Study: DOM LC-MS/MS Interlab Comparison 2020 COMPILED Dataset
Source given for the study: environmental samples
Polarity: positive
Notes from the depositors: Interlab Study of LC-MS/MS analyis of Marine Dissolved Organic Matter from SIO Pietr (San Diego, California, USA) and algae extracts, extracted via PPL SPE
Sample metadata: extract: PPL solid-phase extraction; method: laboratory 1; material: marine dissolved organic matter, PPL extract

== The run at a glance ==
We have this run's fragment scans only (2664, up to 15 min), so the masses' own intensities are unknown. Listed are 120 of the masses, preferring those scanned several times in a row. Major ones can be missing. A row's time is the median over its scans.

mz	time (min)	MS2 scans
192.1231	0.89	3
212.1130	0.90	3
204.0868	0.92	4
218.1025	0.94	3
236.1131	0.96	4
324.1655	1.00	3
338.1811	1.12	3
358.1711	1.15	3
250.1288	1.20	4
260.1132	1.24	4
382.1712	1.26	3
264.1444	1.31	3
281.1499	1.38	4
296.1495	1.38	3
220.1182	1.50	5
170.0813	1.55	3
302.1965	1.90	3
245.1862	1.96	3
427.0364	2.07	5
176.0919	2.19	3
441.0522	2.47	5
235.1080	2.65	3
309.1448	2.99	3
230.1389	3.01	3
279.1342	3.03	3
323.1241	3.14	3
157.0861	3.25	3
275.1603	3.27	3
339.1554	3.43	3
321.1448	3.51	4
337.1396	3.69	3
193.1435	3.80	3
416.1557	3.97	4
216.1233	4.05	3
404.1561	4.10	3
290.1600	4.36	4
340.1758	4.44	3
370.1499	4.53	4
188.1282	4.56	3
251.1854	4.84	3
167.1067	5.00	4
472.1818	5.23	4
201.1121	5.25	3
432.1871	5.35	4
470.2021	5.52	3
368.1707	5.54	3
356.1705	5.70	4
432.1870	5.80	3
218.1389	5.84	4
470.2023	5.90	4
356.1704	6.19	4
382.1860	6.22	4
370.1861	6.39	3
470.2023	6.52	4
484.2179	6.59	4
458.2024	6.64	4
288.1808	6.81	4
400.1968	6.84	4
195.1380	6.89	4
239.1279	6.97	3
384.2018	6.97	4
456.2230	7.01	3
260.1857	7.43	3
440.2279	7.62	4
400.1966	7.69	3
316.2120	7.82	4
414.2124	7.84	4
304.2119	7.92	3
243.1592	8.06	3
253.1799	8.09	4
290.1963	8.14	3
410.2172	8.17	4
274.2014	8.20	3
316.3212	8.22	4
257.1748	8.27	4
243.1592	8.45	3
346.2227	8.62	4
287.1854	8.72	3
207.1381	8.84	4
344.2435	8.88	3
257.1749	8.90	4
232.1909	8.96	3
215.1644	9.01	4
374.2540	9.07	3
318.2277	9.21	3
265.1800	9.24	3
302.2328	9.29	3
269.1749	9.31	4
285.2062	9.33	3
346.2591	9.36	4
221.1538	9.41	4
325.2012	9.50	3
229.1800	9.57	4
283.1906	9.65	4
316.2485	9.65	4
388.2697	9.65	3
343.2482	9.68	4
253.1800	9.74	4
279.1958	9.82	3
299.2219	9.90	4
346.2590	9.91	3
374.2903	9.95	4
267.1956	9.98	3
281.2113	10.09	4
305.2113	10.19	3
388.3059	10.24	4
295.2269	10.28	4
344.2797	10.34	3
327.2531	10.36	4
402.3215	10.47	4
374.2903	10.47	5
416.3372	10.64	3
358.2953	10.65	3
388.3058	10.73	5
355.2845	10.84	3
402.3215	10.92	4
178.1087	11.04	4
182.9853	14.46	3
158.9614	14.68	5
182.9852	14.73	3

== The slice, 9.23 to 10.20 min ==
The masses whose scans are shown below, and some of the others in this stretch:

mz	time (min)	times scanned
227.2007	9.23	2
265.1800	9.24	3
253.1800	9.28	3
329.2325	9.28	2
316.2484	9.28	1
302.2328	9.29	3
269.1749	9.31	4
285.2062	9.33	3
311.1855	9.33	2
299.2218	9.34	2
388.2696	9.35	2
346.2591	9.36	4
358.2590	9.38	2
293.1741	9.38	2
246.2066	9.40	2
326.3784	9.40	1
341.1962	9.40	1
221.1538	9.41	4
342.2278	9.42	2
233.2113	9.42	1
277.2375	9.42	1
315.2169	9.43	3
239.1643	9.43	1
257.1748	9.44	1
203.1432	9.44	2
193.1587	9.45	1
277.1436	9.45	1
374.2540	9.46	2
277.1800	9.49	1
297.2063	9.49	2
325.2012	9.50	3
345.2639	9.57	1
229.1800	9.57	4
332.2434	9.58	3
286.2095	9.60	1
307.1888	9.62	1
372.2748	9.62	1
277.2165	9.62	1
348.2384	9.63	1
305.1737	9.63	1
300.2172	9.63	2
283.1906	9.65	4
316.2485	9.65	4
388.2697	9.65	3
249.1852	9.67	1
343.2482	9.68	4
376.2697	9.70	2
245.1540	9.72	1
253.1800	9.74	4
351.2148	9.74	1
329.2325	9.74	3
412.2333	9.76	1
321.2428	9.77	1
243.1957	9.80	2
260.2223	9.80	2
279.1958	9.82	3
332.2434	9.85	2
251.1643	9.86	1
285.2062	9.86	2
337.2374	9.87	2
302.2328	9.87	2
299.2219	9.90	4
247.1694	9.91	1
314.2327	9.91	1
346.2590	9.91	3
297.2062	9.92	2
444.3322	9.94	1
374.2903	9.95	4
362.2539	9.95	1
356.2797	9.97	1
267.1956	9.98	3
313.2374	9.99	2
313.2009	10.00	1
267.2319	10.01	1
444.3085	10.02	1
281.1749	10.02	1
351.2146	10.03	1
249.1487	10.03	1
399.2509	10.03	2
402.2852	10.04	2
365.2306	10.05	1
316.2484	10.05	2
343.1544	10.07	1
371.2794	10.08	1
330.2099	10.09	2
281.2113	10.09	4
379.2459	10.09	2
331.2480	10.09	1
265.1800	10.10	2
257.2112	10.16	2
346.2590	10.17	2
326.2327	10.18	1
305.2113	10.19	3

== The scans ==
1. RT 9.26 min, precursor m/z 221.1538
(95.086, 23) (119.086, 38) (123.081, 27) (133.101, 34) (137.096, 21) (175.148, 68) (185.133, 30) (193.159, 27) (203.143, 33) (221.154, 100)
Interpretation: The ion is C14H21O2+.
Peak formulas, by exact mass:
- m/z 95.086 C7H11+
- m/z 119.086 C9H11+
- m/z 123.081 C8H11O+
- m/z 133.101 C10H13+
- m/z 137.096 C9H13O+
- m/z 175.148 C13H19+
- m/z 185.133 C14H17+
- m/z 193.159 C13H21O+
- m/z 203.143 C14H19O+
- m/z 221.154 C14H21O2+ precursor

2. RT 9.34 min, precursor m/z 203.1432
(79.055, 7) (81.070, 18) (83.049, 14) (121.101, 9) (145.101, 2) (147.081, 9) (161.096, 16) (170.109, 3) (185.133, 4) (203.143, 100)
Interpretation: The ion is C14H19O+.
Peak formulas, by exact mass:
- m/z 79.055 C6H7+
- m/z 81.070 C6H9+
- m/z 83.049 C5H7O+
- m/z 121.101 C9H13+
- m/z 145.101 C11H13+
- m/z 147.081 C10H11O+
- m/z 161.096 C11H13O+
- m/z 170.109 C13H14+•
- m/z 185.133 C14H17+
- m/z 203.143 C14H19O+ precursor

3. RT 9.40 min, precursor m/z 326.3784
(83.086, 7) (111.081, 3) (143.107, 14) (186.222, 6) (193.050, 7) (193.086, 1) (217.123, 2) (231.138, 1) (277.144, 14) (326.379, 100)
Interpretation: Ion formula probably C22H48N+. This spectrum alone may not be enough to confirm it.

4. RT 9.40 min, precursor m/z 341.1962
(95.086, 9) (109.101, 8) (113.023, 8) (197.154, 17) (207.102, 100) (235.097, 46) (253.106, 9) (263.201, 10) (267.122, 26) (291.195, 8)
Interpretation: Likely formula C18H28O6 ([M+H]+, ion C18H29O6+).
Peak formulas, by exact mass:
- m/z 95.086 C7H11+
- m/z 109.101 C8H13+
- m/z 113.023 C5H5O3+
- m/z 197.154 C12H21O2+
- m/z 207.102 C12H15O3+
- m/z 263.201 C17H27O2+

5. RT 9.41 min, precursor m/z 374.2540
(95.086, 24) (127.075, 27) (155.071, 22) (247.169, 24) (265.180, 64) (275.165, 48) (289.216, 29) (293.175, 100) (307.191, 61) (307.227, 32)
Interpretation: Likely formula C19H32O6 ([M+NH4]+, ion C19H36NO6+).
Peak formulas, by exact mass:
- m/z 95.086 C7H11+
- m/z 127.075 C7H11O2+
- m/z 155.071 C8H11O3+
- m/z 247.169 C16H23O2+
- m/z 265.180 C16H25O3+
- m/z 275.165 C17H23O3+
- m/z 293.175 C17H25O4+
- m/z 307.191 C18H27O4+

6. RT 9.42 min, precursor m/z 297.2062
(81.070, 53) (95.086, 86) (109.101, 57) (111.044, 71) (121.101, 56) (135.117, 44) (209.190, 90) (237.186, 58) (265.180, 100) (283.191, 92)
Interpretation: The ion is C17H29O4+.
Peak formulas, by exact mass:
- m/z 81.070 C6H9+
- m/z 95.086 C7H11+
- m/z 109.101 C8H13+
- m/z 111.044 C6H7O2+
- m/z 121.101 C9H13+
- m/z 135.117 C10H15+
- m/z 209.190 C14H25O+
- m/z 237.186 C15H25O2+
- m/z 265.180 C16H25O3+
- m/z 283.191 C16H27O4+

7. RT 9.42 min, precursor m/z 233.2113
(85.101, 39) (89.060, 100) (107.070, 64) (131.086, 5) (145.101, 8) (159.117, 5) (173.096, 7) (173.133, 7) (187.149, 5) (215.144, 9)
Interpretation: Likely formula C13H28O3 ([M+H]+, ion C13H29O3+).
Structure candidates for C13H28O3 [M+H]+, most likely first:
- 2-(2-nonoxyethoxy)ethanol, CCCCCCCCCOCCOCCO, p=27%
- 2-[2-(7-methyloctoxy)ethoxy]ethanol, CC(C)CCCCCCOCCOCCO, p=10%
- other, p=63%
Peak formulas, by exact mass:
- m/z 85.101 C6H13+
- m/z 107.070 C4H11O3+

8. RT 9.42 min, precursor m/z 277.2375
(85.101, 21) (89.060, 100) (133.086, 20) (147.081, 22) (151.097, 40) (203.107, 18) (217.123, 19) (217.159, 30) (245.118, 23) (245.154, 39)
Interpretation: [M+H]+ of C15H32O4; a weak lead is 2-[2-(2-nonoxyethoxy)ethoxy]ethanol, CCCCCCCCCOCCOCCOCCO or something close to it.
Structure candidates for C15H32O4 [M+H]+, most likely first:
- 2-[2-(2-nonoxyethoxy)ethoxy]ethanol, CCCCCCCCCOCCOCCOCCO, p=25%
- other, p=75%
Peak formulas, by exact mass:
- m/z 85.101 C6H13+
- m/z 151.097 C6H15O4+

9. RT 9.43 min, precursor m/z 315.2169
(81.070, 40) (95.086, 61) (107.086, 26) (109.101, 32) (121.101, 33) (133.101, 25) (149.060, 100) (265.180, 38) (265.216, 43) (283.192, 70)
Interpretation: Likely formula C17H30O5 ([M+H]+, ion C17H31O5+).
Peak formulas, by exact mass:
- m/z 81.070 C6H9+
- m/z 95.086 C7H11+
- m/z 107.086 C8H11+
- m/z 109.101 C8H13+
- m/z 121.101 C9H13+
- m/z 133.101 C10H13+
- m/z 149.060 C9H9O2+
- m/z 265.180 C16H25O3+
- m/z 283.192 C16H27O4+

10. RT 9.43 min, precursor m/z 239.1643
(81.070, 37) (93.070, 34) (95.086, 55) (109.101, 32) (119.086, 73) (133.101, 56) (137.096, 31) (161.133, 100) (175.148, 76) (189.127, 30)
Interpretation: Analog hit: Brassylic acid | O=C(O)CCCCCCCCCCCC(=O)O | [M+H-H2O]+ | delta +12.0000 | +C. Ion formula C14H23O3+. The link is tentative.
Peak formulas, by exact mass:
- m/z 81.070 C6H9+
- m/z 93.070 C7H9+
- m/z 95.086 C7H11+
- m/z 109.101 C8H13+
- m/z 119.086 C9H11+
- m/z 133.101 C10H13+
- m/z 137.096 C9H13O+
- m/z 161.133 C12H17+
- m/z 175.148 C13H19+

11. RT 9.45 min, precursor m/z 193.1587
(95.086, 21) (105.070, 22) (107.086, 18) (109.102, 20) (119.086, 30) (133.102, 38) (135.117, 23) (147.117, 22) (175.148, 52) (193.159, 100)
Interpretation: The ion is C13H21O+. Likely class: Prenol lipids.
Peak formulas, by exact mass:
- m/z 95.086 C7H11+
- m/z 105.070 C8H9+
- m/z 107.086 C8H11+
- m/z 109.102 C8H13+
- m/z 119.086 C9H11+
- m/z 133.102 C10H13+
- m/z 135.117 C10H15+
- m/z 147.117 C11H15+
- m/z 175.148 C13H19+
- m/z 193.159 C13H21O+ precursor

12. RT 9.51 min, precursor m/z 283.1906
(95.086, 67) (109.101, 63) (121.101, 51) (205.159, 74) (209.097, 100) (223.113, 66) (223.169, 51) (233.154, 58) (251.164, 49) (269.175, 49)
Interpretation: The ion is C16H27O4+.
Peak formulas, by exact mass:
- m/z 95.086 C7H11+
- m/z 109.101 C8H13+
- m/z 121.101 C9H13+
- m/z 205.159 C14H21O+
- m/z 223.169 C14H23O2+
- m/z 233.154 C15H21O2+
- m/z 251.164 C15H23O3+
- m/z 269.175 C15H25O4+

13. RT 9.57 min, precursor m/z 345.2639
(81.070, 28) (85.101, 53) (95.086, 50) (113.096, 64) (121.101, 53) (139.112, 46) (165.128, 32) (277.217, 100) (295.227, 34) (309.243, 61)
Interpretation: A weak lead: FA 18:1;O3 methyl ester, C19H36O5, [M+H]+.
Peak formulas, by exact mass:
- m/z 81.070 C6H9+
- m/z 85.101 C6H13+
- m/z 95.086 C7H11+
- m/z 113.096 C7H13O+
- m/z 121.101 C9H13+
- m/z 139.112 C9H15O+
- m/z 165.128 C11H17O+
- m/z 277.217 C18H29O2+
- m/z 295.227 C18H31O3+
- m/z 309.243 C19H33O3+

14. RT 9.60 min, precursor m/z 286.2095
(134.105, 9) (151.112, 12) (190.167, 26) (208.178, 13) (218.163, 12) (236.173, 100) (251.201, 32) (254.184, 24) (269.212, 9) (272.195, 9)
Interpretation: Precursor loses CH4O to 254.184.

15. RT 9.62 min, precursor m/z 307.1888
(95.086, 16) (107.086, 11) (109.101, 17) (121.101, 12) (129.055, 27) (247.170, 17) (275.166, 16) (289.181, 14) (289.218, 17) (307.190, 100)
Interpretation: Fragments with one fitting formula: 129.055 C6H9O3+, 121.101 C9H13+, 109.101 C8H13+, 107.086 C8H11+, 95.086 C7H11+.

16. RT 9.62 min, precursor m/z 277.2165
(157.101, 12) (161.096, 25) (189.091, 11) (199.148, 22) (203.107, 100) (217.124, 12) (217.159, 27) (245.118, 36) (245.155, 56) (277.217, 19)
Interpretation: The ion is C18H29O2+. Some main peaks are unassigned, so the spectrum may be mixed.

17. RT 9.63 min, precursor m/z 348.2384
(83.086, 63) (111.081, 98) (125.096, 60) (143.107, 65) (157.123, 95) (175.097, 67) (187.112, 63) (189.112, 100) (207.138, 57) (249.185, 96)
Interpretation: Likely formula C17H30O6 ([M+NH4]+, ion C17H34NO6+).
Peak formulas, by exact mass:
- m/z 83.086 C6H11+
- m/z 111.081 C7H11O+
- m/z 125.096 C8H13O+
- m/z 143.107 C8H15O2+
- m/z 157.123 C9H17O2+
- m/z 175.097 C8H15O4+
- m/z 187.112 C13H15O+
- m/z 189.112 C9H17O4+
- m/z 249.185 C16H25O2+

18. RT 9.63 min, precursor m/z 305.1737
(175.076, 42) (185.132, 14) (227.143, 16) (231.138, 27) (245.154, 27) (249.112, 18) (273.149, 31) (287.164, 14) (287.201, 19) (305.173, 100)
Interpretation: Ion formula probably C16H26NaO4+. This ion alone may not settle the call.
Peak formulas, by exact mass:
- m/z 185.132 C14H17+
- m/z 227.143 C16H19O+
- m/z 231.138 C15H19O2+
- m/z 245.154 C16H21O2+
- m/z 305.173 C16H26NaO4+ precursor

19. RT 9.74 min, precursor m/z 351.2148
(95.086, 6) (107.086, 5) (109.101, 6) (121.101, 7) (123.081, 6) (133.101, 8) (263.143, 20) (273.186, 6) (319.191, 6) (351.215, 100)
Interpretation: The ion is C18H32NaO5+. This ion alone may not settle the call.
Peak formulas, by exact mass:
- m/z 95.086 C7H11+
- m/z 107.086 C8H11+
- m/z 109.101 C8H13+
- m/z 121.101 C9H13+
- m/z 123.081 C8H11O+
- m/z 133.101 C10H13+
- m/z 351.215 C18H32NaO5+ precursor

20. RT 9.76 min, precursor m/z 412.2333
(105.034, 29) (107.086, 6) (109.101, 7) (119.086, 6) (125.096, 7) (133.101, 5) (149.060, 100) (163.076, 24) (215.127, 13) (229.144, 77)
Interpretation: Likely formula C21H30O7 ([M+NH4]+, ion C21H34NO7+).
Peak formulas, by exact mass:
- m/z 105.034 C7H5O+
- m/z 107.086 C8H11+
- m/z 109.101 C8H13+
- m/z 119.086 C9H11+
- m/z 125.096 C8H13O+
- m/z 133.101 C10H13+
- m/z 149.060 C9H9O2+
- m/z 163.076 C10H11O2+
- m/z 215.127 C11H19O4+
- m/z 229.144 C12H21O4+

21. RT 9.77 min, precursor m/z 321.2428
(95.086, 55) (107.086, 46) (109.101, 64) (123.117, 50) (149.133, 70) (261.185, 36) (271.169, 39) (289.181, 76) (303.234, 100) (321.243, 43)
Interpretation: The ion is C20H33O3+. Likely class: Prenol lipids.
Peak formulas, by exact mass:
- m/z 95.086 C7H11+
- m/z 107.086 C8H11+
- m/z 109.101 C8H13+
- m/z 123.117 C9H15+
- m/z 149.133 C11H17+
- m/z 261.185 C17H25O2+
- m/z 321.243 C20H33O3+ precursor

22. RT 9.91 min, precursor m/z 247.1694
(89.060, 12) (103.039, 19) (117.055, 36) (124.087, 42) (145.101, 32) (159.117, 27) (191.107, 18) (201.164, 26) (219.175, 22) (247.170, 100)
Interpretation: The ion is C16H23O2+.
Peak formulas, by exact mass:
- m/z 145.101 C11H13+
- m/z 159.117 C12H15+
- m/z 191.107 C12H15O2+
- m/z 201.164 C15H21+
- m/z 219.175 C15H23O+
- m/z 247.170 C16H23O2+ precursor

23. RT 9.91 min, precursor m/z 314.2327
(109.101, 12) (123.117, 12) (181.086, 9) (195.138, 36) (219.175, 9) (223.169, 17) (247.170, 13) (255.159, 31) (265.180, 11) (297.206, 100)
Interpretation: The ion is C17H32NO4+.
Peak formulas, by exact mass:
- m/z 109.101 C8H13+
- m/z 123.117 C9H15+
- m/z 195.138 C12H19O2+
- m/z 219.175 C15H23O+
- m/z 223.169 C14H23O2+
- m/z 247.170 C16H23O2+
- m/z 255.159 C14H23O4+
- m/z 265.180 C16H25O3+
- m/z 297.206 C17H29O4+

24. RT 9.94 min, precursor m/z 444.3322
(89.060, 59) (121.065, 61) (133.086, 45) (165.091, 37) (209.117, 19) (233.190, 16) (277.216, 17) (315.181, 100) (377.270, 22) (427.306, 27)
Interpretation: [M+NH4]+ of C24H42O6; best candidate, uncertain: CC(C)(C)CC(C)(C)c1ccc(OCCOCCOCCOCCOCCO)cc1.
Structure candidates for C24H42O6 [M+NH4]+, most likely first:
- CC(C)(C)CC(C)(C)c1ccc(OCCOCCOCCOCCOCCO)cc1, p=54%
- other, p=46%
Peak formulas, by exact mass:
- m/z 121.065 C8H9O+
- m/z 165.091 C10H13O2+
- m/z 209.117 C12H17O3+
- m/z 233.190 C16H25O+
- m/z 315.181 C16H27O6+
- m/z 377.270 C23H37O4+
- m/z 427.306 C24H43O6+

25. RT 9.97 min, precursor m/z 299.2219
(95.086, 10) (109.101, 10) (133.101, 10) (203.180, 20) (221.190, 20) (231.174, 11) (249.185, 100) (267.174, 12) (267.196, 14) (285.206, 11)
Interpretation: A weak lead: FA 16:2;O2 methyl ester, C17H30O4, [M+H]+.
Peak formulas, by exact mass:
- m/z 95.086 C7H11+
- m/z 109.101 C8H13+
- m/z 133.101 C10H13+
- m/z 203.180 C15H23+
- m/z 221.190 C15H25O+
- m/z 231.174 C16H23O+
- m/z 249.185 C16H25O2+
- m/z 267.196 C16H27O3+
- m/z 285.206 C16H29O4+

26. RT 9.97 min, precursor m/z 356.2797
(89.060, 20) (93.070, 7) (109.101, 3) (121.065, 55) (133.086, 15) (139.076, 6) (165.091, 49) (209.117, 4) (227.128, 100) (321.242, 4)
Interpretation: [M+NH4]+ of C20H34O4; best candidate, uncertain: CC(C)(C)CC(C)(C)c1ccc(OCCOCCOCCO)cc1.
Structure candidates for C20H34O4 [M+NH4]+, most likely first:
- CC(C)(C)CC(C)(C)c1ccc(OCCOCCOCCO)cc1, p=62%
- CCCCCC(C)(C)c1ccc(OCCOCCOCCO)cc1, p=6%
- other, p=32%
Peak formulas, by exact mass:
- m/z 93.070 C7H9+
- m/z 121.065 C8H9O+
- m/z 139.076 C8H11O2+
- m/z 165.091 C10H13O2+
- m/z 227.128 C12H19O4+

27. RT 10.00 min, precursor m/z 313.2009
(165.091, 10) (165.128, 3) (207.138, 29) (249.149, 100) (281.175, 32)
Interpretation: Ion formula probably C17H29O5+.
Peak formulas, by exact mass:
- m/z 165.091 C10H13O2+
- m/z 207.138 C13H19O2+
- m/z 249.149 C15H21O3+
- m/z 281.175 C16H25O4+

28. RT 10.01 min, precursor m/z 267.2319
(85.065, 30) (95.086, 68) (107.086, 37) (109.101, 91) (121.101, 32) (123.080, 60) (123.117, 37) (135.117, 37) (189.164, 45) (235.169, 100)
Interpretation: Likely formula C17H30O2 ([M+H]+, ion C17H31O2+).
Peak formulas, by exact mass:
- m/z 85.065 C5H9O+
- m/z 95.086 C7H11+
- m/z 107.086 C8H11+
- m/z 109.101 C8H13+
- m/z 121.101 C9H13+
- m/z 123.080 C8H11O+
- m/z 123.117 C9H15+
- m/z 135.117 C10H15+
- m/z 189.164 C14H21+

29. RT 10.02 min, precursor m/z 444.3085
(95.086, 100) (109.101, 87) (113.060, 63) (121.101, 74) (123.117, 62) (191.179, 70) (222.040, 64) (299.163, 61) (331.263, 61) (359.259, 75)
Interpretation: Ion formula probably C20H47NO7P+. A better scan would help confirm this.
Peak formulas, by exact mass:
- m/z 95.086 C7H11+
- m/z 109.101 C8H13+
- m/z 113.060 C6H9O2+
- m/z 121.101 C9H13+
- m/z 123.117 C9H15+
- m/z 191.179 C14H23+

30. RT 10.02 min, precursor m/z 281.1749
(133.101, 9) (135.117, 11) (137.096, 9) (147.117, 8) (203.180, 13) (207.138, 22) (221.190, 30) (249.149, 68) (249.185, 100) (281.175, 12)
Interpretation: Likely formula C16H24O4 ([M+H]+, ion C16H25O4+).
Peak formulas, by exact mass:
- m/z 133.101 C10H13+
- m/z 135.117 C10H15+
- m/z 137.096 C9H13O+
- m/z 147.117 C11H15+
- m/z 203.180 C15H23+
- m/z 207.138 C13H19O2+
- m/z 249.149 C15H21O3+
- m/z 281.175 C16H25O4+ precursor

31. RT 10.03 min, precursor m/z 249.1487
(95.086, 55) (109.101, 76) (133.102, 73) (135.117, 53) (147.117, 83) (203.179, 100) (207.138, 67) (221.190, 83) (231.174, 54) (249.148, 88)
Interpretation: The ion is C15H21O3+.
Peak formulas, by exact mass:
- m/z 95.086 C7H11+
- m/z 109.101 C8H13+
- m/z 133.102 C10H13+
- m/z 135.117 C10H15+
- m/z 147.117 C11H15+
- m/z 207.138 C13H19O2+
- m/z 249.148 C15H21O3+ precursor

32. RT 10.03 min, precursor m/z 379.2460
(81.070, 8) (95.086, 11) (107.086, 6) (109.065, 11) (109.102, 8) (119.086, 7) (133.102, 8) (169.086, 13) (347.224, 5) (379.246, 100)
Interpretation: The ion is C20H36NaO5+. This ion alone may not settle the call.
Peak formulas, by exact mass:
- m/z 81.070 C6H9+
- m/z 95.086 C7H11+
- m/z 107.086 C8H11+
- m/z 109.065 C7H9O+
- m/z 109.102 C8H13+
- m/z 119.086 C9H11+
- m/z 133.102 C10H13+
- m/z 169.086 C9H13O3+
- m/z 379.246 C20H36NaO5+ precursor

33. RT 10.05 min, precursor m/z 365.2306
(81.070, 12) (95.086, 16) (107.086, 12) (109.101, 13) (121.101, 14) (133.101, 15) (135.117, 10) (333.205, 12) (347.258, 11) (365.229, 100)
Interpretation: Likely formula C19H34O5 ([M+Na]+, ion C19H34NaO5+). This ion alone may not settle the call.
Peak formulas, by exact mass:
- m/z 81.070 C6H9+
- m/z 95.086 C7H11+
- m/z 107.086 C8H11+
- m/z 109.101 C8H13+
- m/z 121.101 C9H13+
- m/z 133.101 C10H13+
- m/z 135.117 C10H15+
- m/z 365.229 C19H34NaO5+ precursor

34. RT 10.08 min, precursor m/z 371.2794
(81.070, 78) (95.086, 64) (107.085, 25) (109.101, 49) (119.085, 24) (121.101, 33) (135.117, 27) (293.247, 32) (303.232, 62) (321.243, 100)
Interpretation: Level 3: related to the [M+CH3OH+H]+ ion of Nephromopsic acid, CCCCCCCCCCCCCC1OC(=O)C(C)C1C(=O)O, with +C (+12.0000 Da). That gives C20H34O4 ([M+CH3OH+H]+). Treat the relationship as a lead only.
Peak formulas, by exact mass:
- m/z 81.070 C6H9+
- m/z 95.086 C7H11+
- m/z 107.085 C8H11+
- m/z 109.101 C8H13+
- m/z 119.085 C9H11+
- m/z 121.101 C9H13+
- m/z 135.117 C10H15+
- m/z 303.232 C20H31O2+
- m/z 321.243 C20H33O3+

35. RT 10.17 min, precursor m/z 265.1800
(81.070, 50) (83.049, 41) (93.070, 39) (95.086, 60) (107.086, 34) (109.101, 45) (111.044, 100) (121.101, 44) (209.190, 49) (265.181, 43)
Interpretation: The ion is C16H25O3+.
Peak formulas, by exact mass:
- m/z 81.070 C6H9+
- m/z 83.049 C5H7O+
- m/z 93.070 C7H9+
- m/z 95.086 C7H11+
- m/z 107.086 C8H11+
- m/z 109.101 C8H13+
- m/z 111.044 C6H7O2+
- m/z 121.101 C9H13+
- m/z 209.190 C14H25O+
- m/z 265.181 C16H25O3+ precursor

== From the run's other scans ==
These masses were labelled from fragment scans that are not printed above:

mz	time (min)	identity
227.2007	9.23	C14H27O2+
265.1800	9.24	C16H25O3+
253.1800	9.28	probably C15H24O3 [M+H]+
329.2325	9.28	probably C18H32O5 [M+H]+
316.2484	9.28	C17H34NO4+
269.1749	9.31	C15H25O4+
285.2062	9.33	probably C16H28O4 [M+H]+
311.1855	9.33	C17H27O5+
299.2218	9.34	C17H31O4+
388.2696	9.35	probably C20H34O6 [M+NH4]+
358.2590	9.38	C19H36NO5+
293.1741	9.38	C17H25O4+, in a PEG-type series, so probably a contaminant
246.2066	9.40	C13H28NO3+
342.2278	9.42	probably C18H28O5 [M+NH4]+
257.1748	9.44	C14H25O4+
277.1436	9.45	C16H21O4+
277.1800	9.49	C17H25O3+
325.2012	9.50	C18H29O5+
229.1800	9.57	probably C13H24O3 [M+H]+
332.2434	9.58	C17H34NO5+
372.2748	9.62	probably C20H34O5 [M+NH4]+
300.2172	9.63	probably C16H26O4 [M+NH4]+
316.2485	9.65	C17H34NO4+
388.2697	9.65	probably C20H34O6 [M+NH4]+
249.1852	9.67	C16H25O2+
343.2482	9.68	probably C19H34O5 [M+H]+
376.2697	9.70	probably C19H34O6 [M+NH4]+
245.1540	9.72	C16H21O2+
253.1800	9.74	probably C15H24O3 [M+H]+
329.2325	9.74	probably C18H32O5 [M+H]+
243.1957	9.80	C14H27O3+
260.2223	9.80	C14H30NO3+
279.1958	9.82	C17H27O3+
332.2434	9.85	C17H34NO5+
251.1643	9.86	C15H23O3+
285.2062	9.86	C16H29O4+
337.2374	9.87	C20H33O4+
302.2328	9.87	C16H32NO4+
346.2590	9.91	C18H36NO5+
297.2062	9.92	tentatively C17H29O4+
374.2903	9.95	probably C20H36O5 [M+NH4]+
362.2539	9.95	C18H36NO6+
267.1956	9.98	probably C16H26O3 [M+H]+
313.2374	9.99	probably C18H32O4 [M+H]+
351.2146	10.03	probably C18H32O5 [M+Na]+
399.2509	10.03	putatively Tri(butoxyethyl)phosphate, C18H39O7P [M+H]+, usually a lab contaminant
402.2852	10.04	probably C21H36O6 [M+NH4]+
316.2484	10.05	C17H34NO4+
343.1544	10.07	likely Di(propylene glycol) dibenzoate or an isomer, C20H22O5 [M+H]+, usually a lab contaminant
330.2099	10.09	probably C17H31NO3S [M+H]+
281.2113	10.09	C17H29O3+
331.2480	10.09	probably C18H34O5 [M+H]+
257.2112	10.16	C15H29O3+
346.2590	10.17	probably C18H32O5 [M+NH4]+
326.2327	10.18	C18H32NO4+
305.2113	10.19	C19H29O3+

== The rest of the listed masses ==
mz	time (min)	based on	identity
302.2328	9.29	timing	probably [M+NH4]+ of the molecule that gives 285.2062 (C16H28O4)
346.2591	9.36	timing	probably [M+NH4]+ of the molecule that gives 329.2325 (C18H32O5)
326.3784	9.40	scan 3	tentatively C22H48N+
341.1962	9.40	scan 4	probably C18H28O6 [M+H]+
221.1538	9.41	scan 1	C14H21O2+
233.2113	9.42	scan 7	probably C13H28O3 [M+H]+
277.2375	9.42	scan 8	tentatively 2-[2-(2-nonoxyethoxy)ethoxy]ethanol or an isomer, C15H32O4 [M+H]+, usually a lab contaminant
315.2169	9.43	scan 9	probably C17H30O5 [M+H]+
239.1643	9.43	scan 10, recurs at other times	C14H23O3+ (perhaps background, or a peak's tail)
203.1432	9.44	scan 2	C14H19O+
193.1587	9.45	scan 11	C13H21O+
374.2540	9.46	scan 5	probably C19H32O6 [M+NH4]+
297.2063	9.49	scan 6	C17H29O4+
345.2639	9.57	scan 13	tentatively FA 18:1;O3 methyl ester, C19H36O5 [M+H]+
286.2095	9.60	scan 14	not assigned
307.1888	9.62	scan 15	not assigned
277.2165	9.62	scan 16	probably C18H29O2+ (the spectrum may be mixed)
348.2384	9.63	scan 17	probably C17H30O6 [M+NH4]+
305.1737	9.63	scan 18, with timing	probably [M+Na]+ of the molecule that gives 300.2172 (C16H26O4)
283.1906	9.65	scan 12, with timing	probably [M+H]+ of the molecule that gives 300.2172 (C16H26O4)
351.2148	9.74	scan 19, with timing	probably [M+Na]+ of the molecule that gives 329.2325 (C18H32O5)
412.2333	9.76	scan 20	probably C21H30O7 [M+NH4]+
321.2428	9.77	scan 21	C20H33O3+
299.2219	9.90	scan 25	tentatively FA 16:2;O2 methyl ester, C17H30O4 [M+H]+
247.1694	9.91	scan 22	C16H23O2+
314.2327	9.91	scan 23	C17H32NO4+
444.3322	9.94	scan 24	tentatively CC(C)(C)CC(C)(C)c1ccc(OCCOCCOCCOCCOCCO)cc1, C24H42O6 [M+NH4]+, usually a lab contaminant
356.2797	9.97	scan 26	tentatively CC(C)(C)CC(C)(C)c1ccc(OCCOCCOCCO)cc1, C20H34O4 [M+NH4]+, usually a lab contaminant
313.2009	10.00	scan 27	tentatively C17H29O5+
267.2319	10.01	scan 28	probably C17H30O2 [M+H]+
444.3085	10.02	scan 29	tentatively C20H47NO7P+
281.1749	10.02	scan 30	probably C16H24O4 [M+H]+
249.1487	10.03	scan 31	C15H21O3+
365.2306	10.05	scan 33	probably C19H34O5 [M+Na]+
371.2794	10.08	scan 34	probably C20H34O4 [M+CH3OH+H]+
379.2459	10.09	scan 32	probably C20H36NaO5+
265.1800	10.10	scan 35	C16H25O3+

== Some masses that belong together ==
- At 9.28 min, 2 masses probably come from one molecule, C18H32O5: 329.2325 [M+H]+ and 346.2591 [M+NH4]+.
- At 9.33 min, 2 masses probably come from one molecule, C16H28O4: 285.2062 [M+H]+ and 302.2328 [M+NH4]+.
- At 9.63 min, 3 masses probably come from one molecule, C16H26O4: 300.2172 [M+NH4]+, 283.1906 [M+H]+ and 305.1737 [M+Na]+.
- At 9.74 min, 2 masses probably come from one molecule, C18H32O5: 329.2325 [M+H]+ and 351.2148 [M+Na]+.